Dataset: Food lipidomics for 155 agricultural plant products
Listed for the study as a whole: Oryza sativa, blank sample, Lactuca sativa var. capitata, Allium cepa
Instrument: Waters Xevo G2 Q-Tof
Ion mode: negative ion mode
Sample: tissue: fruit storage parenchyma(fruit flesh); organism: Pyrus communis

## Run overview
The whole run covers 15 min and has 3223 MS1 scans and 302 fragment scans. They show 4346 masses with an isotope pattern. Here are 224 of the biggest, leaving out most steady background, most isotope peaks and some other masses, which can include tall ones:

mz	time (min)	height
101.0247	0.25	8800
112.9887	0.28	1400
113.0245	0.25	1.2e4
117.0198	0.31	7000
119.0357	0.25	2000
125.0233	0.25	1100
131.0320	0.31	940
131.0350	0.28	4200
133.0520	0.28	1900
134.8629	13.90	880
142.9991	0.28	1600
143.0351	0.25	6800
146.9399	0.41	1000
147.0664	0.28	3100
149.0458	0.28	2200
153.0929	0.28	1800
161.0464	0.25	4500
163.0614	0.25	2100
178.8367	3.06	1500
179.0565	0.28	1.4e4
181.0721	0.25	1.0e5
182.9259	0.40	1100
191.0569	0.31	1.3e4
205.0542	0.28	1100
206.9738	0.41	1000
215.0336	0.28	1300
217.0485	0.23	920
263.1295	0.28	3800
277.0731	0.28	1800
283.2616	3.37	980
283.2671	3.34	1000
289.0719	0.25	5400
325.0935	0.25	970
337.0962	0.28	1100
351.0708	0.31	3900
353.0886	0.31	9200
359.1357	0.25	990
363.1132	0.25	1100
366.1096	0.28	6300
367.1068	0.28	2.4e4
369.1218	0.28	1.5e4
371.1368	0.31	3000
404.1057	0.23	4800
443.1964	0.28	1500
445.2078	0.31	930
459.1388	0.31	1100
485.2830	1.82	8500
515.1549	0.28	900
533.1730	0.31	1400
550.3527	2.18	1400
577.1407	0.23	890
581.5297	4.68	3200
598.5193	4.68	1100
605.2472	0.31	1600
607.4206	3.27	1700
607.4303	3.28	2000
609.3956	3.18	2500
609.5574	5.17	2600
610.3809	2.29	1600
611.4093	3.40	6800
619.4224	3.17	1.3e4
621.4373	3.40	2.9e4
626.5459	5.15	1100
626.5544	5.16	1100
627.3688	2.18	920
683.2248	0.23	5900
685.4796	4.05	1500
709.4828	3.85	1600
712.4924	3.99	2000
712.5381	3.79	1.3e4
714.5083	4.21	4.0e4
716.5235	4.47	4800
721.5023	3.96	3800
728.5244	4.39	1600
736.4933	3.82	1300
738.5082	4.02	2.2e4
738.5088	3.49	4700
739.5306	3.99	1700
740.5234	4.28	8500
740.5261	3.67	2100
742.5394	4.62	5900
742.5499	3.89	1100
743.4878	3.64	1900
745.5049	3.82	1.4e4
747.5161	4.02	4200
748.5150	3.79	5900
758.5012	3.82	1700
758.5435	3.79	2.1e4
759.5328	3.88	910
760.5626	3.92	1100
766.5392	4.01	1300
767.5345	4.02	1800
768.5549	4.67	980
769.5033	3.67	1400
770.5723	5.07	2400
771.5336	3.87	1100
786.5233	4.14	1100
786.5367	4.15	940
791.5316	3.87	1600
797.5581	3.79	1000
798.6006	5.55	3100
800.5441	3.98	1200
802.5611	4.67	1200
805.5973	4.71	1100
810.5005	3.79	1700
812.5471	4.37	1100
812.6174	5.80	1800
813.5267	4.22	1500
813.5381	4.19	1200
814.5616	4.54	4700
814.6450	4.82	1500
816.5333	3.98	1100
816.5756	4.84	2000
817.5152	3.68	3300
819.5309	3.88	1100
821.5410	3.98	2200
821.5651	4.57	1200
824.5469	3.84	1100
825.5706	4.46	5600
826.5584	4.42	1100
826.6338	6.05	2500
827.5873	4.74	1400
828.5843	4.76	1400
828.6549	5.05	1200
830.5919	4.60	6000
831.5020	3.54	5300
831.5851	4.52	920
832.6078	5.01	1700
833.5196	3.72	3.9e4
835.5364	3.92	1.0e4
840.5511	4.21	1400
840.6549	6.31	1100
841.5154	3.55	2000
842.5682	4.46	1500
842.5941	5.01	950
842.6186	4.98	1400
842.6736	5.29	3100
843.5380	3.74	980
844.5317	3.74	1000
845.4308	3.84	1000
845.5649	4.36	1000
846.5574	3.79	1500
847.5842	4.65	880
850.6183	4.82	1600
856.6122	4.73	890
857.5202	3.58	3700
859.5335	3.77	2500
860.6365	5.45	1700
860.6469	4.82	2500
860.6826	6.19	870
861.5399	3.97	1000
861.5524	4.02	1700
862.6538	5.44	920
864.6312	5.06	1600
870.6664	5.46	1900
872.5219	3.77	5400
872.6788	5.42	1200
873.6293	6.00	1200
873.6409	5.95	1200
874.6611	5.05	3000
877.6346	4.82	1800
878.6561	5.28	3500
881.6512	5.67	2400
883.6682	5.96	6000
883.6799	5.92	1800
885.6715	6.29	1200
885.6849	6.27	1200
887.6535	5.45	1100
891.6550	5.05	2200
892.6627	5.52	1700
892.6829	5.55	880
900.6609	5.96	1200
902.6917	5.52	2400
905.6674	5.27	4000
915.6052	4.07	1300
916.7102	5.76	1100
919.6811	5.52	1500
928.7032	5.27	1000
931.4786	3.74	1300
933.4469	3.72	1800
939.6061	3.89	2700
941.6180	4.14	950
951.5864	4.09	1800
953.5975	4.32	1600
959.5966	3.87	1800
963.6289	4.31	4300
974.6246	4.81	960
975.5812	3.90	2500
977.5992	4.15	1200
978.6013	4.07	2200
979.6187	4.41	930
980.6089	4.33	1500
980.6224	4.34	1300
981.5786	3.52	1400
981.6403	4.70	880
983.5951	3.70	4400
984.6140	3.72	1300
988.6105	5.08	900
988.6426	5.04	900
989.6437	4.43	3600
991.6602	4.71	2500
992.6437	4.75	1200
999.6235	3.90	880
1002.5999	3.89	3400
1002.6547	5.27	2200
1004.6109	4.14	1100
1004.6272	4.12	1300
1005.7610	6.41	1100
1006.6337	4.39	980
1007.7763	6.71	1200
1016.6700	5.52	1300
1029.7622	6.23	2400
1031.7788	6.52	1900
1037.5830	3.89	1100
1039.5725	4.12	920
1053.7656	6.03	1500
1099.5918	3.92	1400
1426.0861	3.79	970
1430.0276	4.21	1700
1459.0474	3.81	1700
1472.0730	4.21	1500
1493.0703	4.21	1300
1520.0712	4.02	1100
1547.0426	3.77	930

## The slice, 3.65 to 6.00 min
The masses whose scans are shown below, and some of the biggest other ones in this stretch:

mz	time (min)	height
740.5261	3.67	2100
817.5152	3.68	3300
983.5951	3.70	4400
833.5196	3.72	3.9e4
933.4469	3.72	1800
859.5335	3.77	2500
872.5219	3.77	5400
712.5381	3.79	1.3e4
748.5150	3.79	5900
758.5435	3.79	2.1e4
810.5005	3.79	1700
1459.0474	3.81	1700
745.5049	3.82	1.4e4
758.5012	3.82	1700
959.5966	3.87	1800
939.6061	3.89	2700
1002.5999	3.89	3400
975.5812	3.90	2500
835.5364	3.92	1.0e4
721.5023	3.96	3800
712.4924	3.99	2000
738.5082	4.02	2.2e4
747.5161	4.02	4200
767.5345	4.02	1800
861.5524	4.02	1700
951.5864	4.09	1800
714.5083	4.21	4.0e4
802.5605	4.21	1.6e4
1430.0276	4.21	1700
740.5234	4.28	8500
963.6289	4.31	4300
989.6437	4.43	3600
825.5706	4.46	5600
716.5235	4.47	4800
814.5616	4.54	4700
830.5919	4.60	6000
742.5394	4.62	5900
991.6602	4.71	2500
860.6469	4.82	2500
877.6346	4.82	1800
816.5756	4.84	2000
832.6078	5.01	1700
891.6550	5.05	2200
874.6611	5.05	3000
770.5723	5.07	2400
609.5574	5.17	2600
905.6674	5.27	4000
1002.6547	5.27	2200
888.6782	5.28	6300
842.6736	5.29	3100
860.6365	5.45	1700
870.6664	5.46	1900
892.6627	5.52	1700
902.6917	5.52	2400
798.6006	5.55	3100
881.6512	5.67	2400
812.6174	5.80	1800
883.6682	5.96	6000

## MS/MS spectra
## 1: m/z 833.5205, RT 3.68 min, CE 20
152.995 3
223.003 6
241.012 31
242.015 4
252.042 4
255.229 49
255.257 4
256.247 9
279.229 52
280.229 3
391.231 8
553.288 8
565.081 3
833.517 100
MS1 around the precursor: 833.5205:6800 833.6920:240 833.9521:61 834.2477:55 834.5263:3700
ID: Ion formula C43H78O13P-; adduct and structure open.

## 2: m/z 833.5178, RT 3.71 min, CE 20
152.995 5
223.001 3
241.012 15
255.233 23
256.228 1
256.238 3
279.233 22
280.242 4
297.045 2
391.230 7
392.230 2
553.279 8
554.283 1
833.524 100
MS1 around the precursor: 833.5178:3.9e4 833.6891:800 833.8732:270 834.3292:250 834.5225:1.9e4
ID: Level 3: PI 16:0_18:2 | C43H79O13P | [M-H]-.
Annotated peaks: m/z 152.995 C3H6O5P-; m/z 223.001 C6H8O7P-; m/z 255.233 C16H31O2-; m/z 279.233 C18H31O2-; m/z 553.279 C25H46O11P-; m/z 833.524 C43H78O13P- precursor

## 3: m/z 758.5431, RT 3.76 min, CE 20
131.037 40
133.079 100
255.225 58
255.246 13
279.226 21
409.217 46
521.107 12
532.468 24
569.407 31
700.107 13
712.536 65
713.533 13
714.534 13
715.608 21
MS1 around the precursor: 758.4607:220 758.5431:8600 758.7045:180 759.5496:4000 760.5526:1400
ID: Tentative composition C41H76NO11-. This scan alone may not settle the call. Some main peaks are unassigned, so the spectrum may be mixed.

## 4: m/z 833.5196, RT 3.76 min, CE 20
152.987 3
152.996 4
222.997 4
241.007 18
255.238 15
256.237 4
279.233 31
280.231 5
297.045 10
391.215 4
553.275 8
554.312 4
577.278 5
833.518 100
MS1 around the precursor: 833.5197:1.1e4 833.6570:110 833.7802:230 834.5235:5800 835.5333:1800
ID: Tentatively the lipid PI 34:2 (C43H79O13P, [M-H]-).
Annotated peaks: m/z 152.996 C3H6O5P-; m/z 279.233 C18H31O2-; m/z 553.275 C25H46O11P-; m/z 577.278 C27H46O11P-; m/z 833.518 C43H78O13P- precursor

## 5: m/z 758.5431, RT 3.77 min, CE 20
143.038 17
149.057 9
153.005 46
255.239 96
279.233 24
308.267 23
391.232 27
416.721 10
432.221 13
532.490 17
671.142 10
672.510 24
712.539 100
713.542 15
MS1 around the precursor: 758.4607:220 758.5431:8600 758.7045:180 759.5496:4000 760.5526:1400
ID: Tentative composition C41H76NO11-. This scan alone may not settle the call.
Annotated peaks: m/z 279.233 C18H31O2-; m/z 432.221 C20H34NO9-; m/z 672.510 C37H70NO9- loss of C4H6O2; m/z 712.539 C40H74NO9- loss of CH2O2

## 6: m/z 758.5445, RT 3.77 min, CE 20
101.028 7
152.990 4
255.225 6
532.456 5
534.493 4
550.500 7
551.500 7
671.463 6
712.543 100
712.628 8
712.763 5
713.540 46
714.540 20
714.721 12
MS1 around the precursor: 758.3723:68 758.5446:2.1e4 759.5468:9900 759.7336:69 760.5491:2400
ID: Ion formula C41H76NO11-; adduct and structure open. Likely class: Sphingolipids.
Annotated peaks: m/z 532.456 C30H62NO6-; m/z 534.493 C34H64NO3-; m/z 550.500 C38H64NO-; m/z 551.500 C35H67O4-; m/z 712.543 C40H74NO9- loss of CH2O2

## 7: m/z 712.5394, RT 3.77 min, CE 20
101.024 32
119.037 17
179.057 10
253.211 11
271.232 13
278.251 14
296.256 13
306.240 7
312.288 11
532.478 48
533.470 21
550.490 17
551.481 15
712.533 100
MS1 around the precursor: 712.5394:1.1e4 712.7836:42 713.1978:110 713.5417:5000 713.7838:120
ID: Appears at about the same time as scan 3, and together they fit one molecule, C40H75NO9, as [M+HCOO]- there and [M-H]- here. So this ion is probably C40H74NO9-.
Annotated peaks: m/z 101.024 C4H5O3-; m/z 179.057 C6H11O6-; m/z 278.251 C18H32NO-; m/z 312.288 C19H38NO2-; m/z 532.478 C34H62NO3-; m/z 533.470 C38H61O-; m/z 550.490 C34H64NO4-; m/z 551.481 C38H63O2-; m/z 712.533 C40H74NO9- precursor

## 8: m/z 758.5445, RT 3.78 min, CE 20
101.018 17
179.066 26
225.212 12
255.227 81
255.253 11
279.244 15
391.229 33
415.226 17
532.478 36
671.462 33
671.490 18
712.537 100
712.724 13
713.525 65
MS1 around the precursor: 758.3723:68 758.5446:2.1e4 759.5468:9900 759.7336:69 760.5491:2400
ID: Elutes with scan 7, and together they fit one molecule, C40H75NO9, as [M-H]- there and [M+HCOO]- here. That would make the ion C41H76NO11-.
Annotated peaks: m/z 391.229 C26H31O3-; m/z 415.226 C28H31O3-; m/z 532.478 C34H62NO3-; m/z 712.537 C40H74NO9- loss of CH2O2; m/z 713.525 C40H73O10- loss of CH3NO

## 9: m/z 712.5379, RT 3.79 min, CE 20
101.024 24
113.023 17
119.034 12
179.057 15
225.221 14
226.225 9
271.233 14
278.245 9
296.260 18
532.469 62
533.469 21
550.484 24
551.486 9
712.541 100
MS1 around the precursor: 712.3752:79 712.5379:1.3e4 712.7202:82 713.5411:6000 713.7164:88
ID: Appears at about the same time as scan 3, and together they fit one molecule, C40H75NO9, as [M+HCOO]- there and [M-H]- here. Tentatively the lipid HexCer 34:2;O3 (C40H75NO9, [M-H]-).
Annotated peaks: m/z 101.024 C4H5O3-; m/z 113.023 C5H5O3-; m/z 119.034 C4H7O4-; m/z 179.057 C6H11O6-; m/z 225.221 C15H29O-; m/z 296.260 C18H34NO2-; m/z 532.469 C34H62NO3-; m/z 533.469 C38H61O-; m/z 550.484 C34H64NO4-; m/z 712.541 C40H74NO9- precursor

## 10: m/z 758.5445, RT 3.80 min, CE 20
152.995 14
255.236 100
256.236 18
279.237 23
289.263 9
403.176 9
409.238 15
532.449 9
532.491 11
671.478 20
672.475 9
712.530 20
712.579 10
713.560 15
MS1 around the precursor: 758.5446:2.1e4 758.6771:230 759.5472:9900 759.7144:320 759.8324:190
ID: Comes out with scan 9, and the two masses fit one molecule, C40H75NO9, as [M-H]- there and [M+HCOO]- here. The ion is then C41H76NO11-.

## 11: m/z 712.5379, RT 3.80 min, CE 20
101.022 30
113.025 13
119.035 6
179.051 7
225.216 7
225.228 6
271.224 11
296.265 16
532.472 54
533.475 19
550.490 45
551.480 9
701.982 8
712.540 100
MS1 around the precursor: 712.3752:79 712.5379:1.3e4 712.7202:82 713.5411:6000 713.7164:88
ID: Elutes with scan 3, and the two masses fit one molecule, C40H75NO9, as [M+HCOO]- there and [M-H]- here. That would make the ion C40H74NO9-.
Annotated peaks: m/z 113.025 C5H5O3-; m/z 119.035 C4H7O4-; m/z 179.051 C13H7O-; m/z 532.472 C34H62NO3-; m/z 550.490 C34H64NO4-; m/z 551.480 C38H63O2-; m/z 712.540 C40H74NO9- precursor

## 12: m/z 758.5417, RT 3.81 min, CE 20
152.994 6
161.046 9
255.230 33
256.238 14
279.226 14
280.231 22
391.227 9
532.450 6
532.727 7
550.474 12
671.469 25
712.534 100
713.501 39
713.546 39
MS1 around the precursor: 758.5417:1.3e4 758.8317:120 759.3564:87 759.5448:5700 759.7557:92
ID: Comes out with scan 9, and together they fit one molecule, C40H75NO9, as [M-H]- there and [M+HCOO]- here. That would make the ion C41H76NO11-.
Annotated peaks: m/z 161.046 C6H9O5-; m/z 255.230 C16H31O2-; m/z 280.231 C17H30NO2-; m/z 391.227 C26H31O3-; m/z 671.469 C37H67O10- loss of C4H9NO; m/z 712.534 C40H74NO9- loss of CH2O2

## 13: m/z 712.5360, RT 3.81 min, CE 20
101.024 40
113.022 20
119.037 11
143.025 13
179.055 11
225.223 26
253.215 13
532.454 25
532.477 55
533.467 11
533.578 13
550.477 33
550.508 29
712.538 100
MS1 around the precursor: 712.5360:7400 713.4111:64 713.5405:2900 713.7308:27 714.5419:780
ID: Elutes with scan 3, and the two masses fit one molecule, C40H75NO9, as [M+HCOO]- there and [M-H]- here. Tentatively the lipid HexCer 34:2;O3 (C40H75NO9, [M-H]-).
Annotated peaks: m/z 101.024 C4H5O3-; m/z 179.055 C6H11O6-; m/z 225.223 C15H29O-; m/z 253.215 C16H29O2-; m/z 532.477 C34H62NO3-; m/z 712.538 C40H74NO9- precursor

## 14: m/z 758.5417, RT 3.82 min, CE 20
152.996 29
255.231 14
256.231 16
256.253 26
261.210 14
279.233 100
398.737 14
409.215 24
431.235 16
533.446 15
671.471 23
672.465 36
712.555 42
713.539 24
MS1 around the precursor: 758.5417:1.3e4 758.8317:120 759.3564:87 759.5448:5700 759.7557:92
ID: Comes out with scan 9, and together they fit one molecule, C40H75NO9, as [M-H]- there and [M+HCOO]- here. That would make the ion C41H76NO11-.
Annotated peaks: m/z 255.231 C16H31O2-; m/z 256.231 C15H30NO2-; m/z 279.233 C18H31O2-; m/z 409.215 C29H29O2-; m/z 533.446 C30H61O7-; m/z 671.471 C37H67O10- loss of C4H9NO; m/z 672.465 C36H66NO10- loss of C5H10O

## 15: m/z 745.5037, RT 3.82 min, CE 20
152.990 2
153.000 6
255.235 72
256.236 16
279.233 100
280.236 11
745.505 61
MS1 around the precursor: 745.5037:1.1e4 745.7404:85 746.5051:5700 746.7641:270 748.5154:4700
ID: C40H74O10P-; most likely C40H75O10P as [M-H]-. No structure assigned. Likely class: Glycerophospholipids.
Annotated peaks: m/z 255.235 C16H31O2-; m/z 279.233 C18H31O2-; m/z 745.505 C40H74O10P- precursor

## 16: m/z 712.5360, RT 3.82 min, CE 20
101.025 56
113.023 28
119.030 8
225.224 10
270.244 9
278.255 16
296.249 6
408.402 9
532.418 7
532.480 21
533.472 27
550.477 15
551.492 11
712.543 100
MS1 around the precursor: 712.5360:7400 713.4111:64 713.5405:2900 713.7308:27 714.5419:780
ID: Comes out with scan 3, and the two masses fit one molecule, C40H75NO9, as [M+HCOO]- there and [M-H]- here. Likely the lipid HexCer 34:2;O3 (C40H75NO9, [M-H]-). This ion alone may not settle the call.
Annotated peaks: m/z 101.025 C4H5O3-; m/z 225.224 C15H29O-; m/z 270.244 C16H32NO2-; m/z 532.418 C29H58NO7-; m/z 533.472 C38H61O-; m/z 712.543 C40H74NO9- precursor

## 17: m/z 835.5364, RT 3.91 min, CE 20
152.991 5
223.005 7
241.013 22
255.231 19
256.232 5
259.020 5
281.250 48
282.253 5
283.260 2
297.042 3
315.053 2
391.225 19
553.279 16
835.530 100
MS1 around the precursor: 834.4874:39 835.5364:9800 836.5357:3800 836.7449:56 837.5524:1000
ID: Level 3: PI 16:0_18:1 | C43H81O13P | [M-H]-.
Annotated peaks: m/z 255.231 C16H31O2-; m/z 281.250 C18H33O2-; m/z 297.042 C16H9O6-; m/z 315.053 C16H11O7-; m/z 553.279 C25H46O11P-; m/z 835.530 C43H80O13P- precursor

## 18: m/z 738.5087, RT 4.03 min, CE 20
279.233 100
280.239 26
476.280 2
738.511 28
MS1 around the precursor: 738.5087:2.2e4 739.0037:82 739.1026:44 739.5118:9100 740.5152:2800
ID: [M-H]- of PE 18:2_18:2, C41H74NO8P (rule-based lipid annotation). Chain lengths come from the fragments; sn-positions and double-bond positions are open.
Annotated peaks: m/z 279.233 C18H31O2-; m/z 738.511 C41H73NO8P- precursor

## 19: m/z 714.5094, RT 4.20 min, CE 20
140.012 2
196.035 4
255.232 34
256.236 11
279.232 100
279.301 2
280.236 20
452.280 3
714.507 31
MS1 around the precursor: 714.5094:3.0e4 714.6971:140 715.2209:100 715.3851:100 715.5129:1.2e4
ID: [M-H]- of PE 16:0_18:2, C39H74NO8P (rule-based lipid annotation).
Annotated peaks: m/z 255.232 C16H31O2-; m/z 279.232 C18H31O2-; m/z 714.507 C39H73NO8P- precursor

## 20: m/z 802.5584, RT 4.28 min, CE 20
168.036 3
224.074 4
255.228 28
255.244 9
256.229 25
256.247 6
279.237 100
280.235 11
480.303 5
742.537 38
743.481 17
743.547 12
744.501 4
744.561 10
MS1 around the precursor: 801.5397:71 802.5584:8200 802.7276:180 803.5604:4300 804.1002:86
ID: Ion formula C43H81NO10P-; adduct and structure open. Some main peaks are unassigned, so the spectrum may be mixed.

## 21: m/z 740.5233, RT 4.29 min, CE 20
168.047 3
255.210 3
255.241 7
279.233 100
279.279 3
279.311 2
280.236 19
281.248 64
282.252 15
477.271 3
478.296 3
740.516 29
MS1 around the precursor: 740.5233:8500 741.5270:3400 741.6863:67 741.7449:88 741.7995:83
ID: Level 3: PE 18:1_18:2 | C41H76NO8P | [M-H]-.
Annotated peaks: m/z 279.233 C18H31O2-; m/z 281.248 C18H33O2-; m/z 740.516 C41H75NO8P- precursor

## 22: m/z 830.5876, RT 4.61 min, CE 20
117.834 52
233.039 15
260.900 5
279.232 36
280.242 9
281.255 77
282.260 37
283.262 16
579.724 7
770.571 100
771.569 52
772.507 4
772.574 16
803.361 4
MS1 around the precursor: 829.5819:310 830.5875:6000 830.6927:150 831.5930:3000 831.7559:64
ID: Fragments are those of a phosphatidylcholine. Mass fits PC 18:0_18:2, C44H84NO8P, as [M+HCOO]-.
Annotated peaks: m/z 279.232 C18H31O2-; m/z 770.571 C43H81NO8P- loss of C2H4O2; m/z 772.507 C41H75NO10P- loss of C4H10

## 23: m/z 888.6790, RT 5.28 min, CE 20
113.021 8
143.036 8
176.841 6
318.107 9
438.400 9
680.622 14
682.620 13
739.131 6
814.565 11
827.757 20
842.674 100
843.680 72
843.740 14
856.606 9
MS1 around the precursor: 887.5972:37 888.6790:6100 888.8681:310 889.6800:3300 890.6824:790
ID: Ion formula C49H94NO12-; adduct and structure open. Likely class: Sphingolipids.
Annotated peaks: m/z 143.036 C6H7O4-; m/z 318.107 C9H20NO11-; m/z 438.400 C27H52NO3-; m/z 680.622 C42H82NO5-; m/z 842.674 C48H92NO10- loss of CH2O2

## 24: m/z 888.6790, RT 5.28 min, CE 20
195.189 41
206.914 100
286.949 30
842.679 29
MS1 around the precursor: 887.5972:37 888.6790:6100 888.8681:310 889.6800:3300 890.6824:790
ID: Tentative composition C49H94NO12-. Some main peaks are unassigned, so the spectrum may be mixed.

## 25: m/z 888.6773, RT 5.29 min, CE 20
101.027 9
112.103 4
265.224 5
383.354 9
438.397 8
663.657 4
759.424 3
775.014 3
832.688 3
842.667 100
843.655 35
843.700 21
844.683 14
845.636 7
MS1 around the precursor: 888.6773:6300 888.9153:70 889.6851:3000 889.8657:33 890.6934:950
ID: Ion formula C49H94NO12-; adduct and structure open. This scan alone may not settle the call.
Annotated peaks: m/z 383.354 C24H47O3-; m/z 438.397 C27H52NO3-; m/z 842.667 C48H92NO10- loss of CH2O2; m/z 843.655 C48H91O11- loss of CH3NO; m/z 844.683 C48H94NO10- loss of CO2; m/z 845.636 C47H89O12- loss of C2H5N

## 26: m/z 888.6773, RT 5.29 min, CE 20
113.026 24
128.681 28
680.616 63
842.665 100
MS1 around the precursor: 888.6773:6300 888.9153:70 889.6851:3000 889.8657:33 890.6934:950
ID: Ion formula C49H94NO12-; adduct and structure open. This scan alone may not settle the call.
Annotated peaks: m/z 113.026 C5H5O3-; m/z 680.616 C42H82NO5-; m/z 842.665 C48H92NO10- loss of CH2O2

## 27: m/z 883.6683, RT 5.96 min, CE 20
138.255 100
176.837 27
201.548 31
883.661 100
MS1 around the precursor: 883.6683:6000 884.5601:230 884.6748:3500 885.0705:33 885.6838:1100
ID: Tentative composition C54H91O9-. This scan alone may not settle the call. Some main peaks are unassigned, so the spectrum may be mixed.

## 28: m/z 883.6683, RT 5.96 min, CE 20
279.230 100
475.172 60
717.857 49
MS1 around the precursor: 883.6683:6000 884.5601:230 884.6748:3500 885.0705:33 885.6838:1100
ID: Tentative composition C54H91O9-.

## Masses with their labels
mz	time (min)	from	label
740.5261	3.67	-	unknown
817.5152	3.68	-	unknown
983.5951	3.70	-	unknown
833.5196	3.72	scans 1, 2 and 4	PI 16:0_18:2, C43H79O13P [M-H]-
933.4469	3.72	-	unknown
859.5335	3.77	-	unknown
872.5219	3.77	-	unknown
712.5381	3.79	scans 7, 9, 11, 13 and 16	likely HexCer 34:2;O3, C40H75NO9 [M-H]-
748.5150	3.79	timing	probably [M+Cl]- of the molecule that gives 712.5381 (likely HexCer 34:2;O3)
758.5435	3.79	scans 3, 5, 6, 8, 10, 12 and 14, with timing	probably [M+HCOO]- of the molecule that gives 712.5381 (likely HexCer 34:2;O3)
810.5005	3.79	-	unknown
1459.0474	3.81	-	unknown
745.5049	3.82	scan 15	probably C40H75O10P [M-H]-
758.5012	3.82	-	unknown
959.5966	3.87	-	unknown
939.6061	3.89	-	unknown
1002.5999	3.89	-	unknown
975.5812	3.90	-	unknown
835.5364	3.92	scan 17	PI 16:0_18:1, C43H81O13P [M-H]-
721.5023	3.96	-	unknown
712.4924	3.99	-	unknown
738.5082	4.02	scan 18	PE 18:2_18:2, C41H74NO8P [M-H]-
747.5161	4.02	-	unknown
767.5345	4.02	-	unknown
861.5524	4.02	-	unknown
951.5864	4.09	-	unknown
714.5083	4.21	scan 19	PE 16:0_18:2, C39H74NO8P [M-H]-
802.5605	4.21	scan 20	probably C43H81NO10P- (the spectrum may be mixed)
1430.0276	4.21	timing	probably [2M-H]- of the molecule that gives 714.5083 (PE 16:0_18:2)
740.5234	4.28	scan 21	PE 18:1_18:2, C41H76NO8P [M-H]-
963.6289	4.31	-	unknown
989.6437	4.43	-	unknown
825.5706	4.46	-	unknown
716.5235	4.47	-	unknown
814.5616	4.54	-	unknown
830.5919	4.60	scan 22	PC 18:0_18:2, C44H84NO8P [M+HCOO]-
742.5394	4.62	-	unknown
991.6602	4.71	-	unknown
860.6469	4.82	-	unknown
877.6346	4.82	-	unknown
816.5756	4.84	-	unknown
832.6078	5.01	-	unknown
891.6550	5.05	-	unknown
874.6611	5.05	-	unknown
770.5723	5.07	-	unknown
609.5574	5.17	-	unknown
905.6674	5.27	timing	probably [M+NO3]- of the molecule that gives 888.6782 (C48H93NO10)
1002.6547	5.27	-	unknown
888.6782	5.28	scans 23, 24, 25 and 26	C49H94NO12-, which with 842.6736 and 905.6674 fits [M+HCOO]- of C48H93NO10
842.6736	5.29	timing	probably [M-H]- of the molecule that gives 888.6782 (C48H93NO10)
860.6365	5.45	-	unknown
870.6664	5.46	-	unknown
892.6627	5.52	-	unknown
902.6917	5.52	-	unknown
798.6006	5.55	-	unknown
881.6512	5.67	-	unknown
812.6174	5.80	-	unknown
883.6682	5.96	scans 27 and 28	tentatively C54H91O9- (the spectrum may be mixed)

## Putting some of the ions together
- At 3.79 min, 3 masses probably come from one molecule, likely HexCer 34:2;O3 (C40H75NO9): 712.5381 [M-H]-, 758.5435 [M+HCOO]- and 748.5150 [M+Cl]-.
- At 4.21 min, 2 masses probably come from one molecule, PE 16:0_18:2 (C39H74NO8P): 714.5083 [M-H]- and 1430.0276 [2M-H]-.
- At 5.28 min, 3 masses probably come from one molecule, C48H93NO10: 888.6782 [M+HCOO]-, 842.6736 [M-H]- and 905.6674 [M+NO3]-.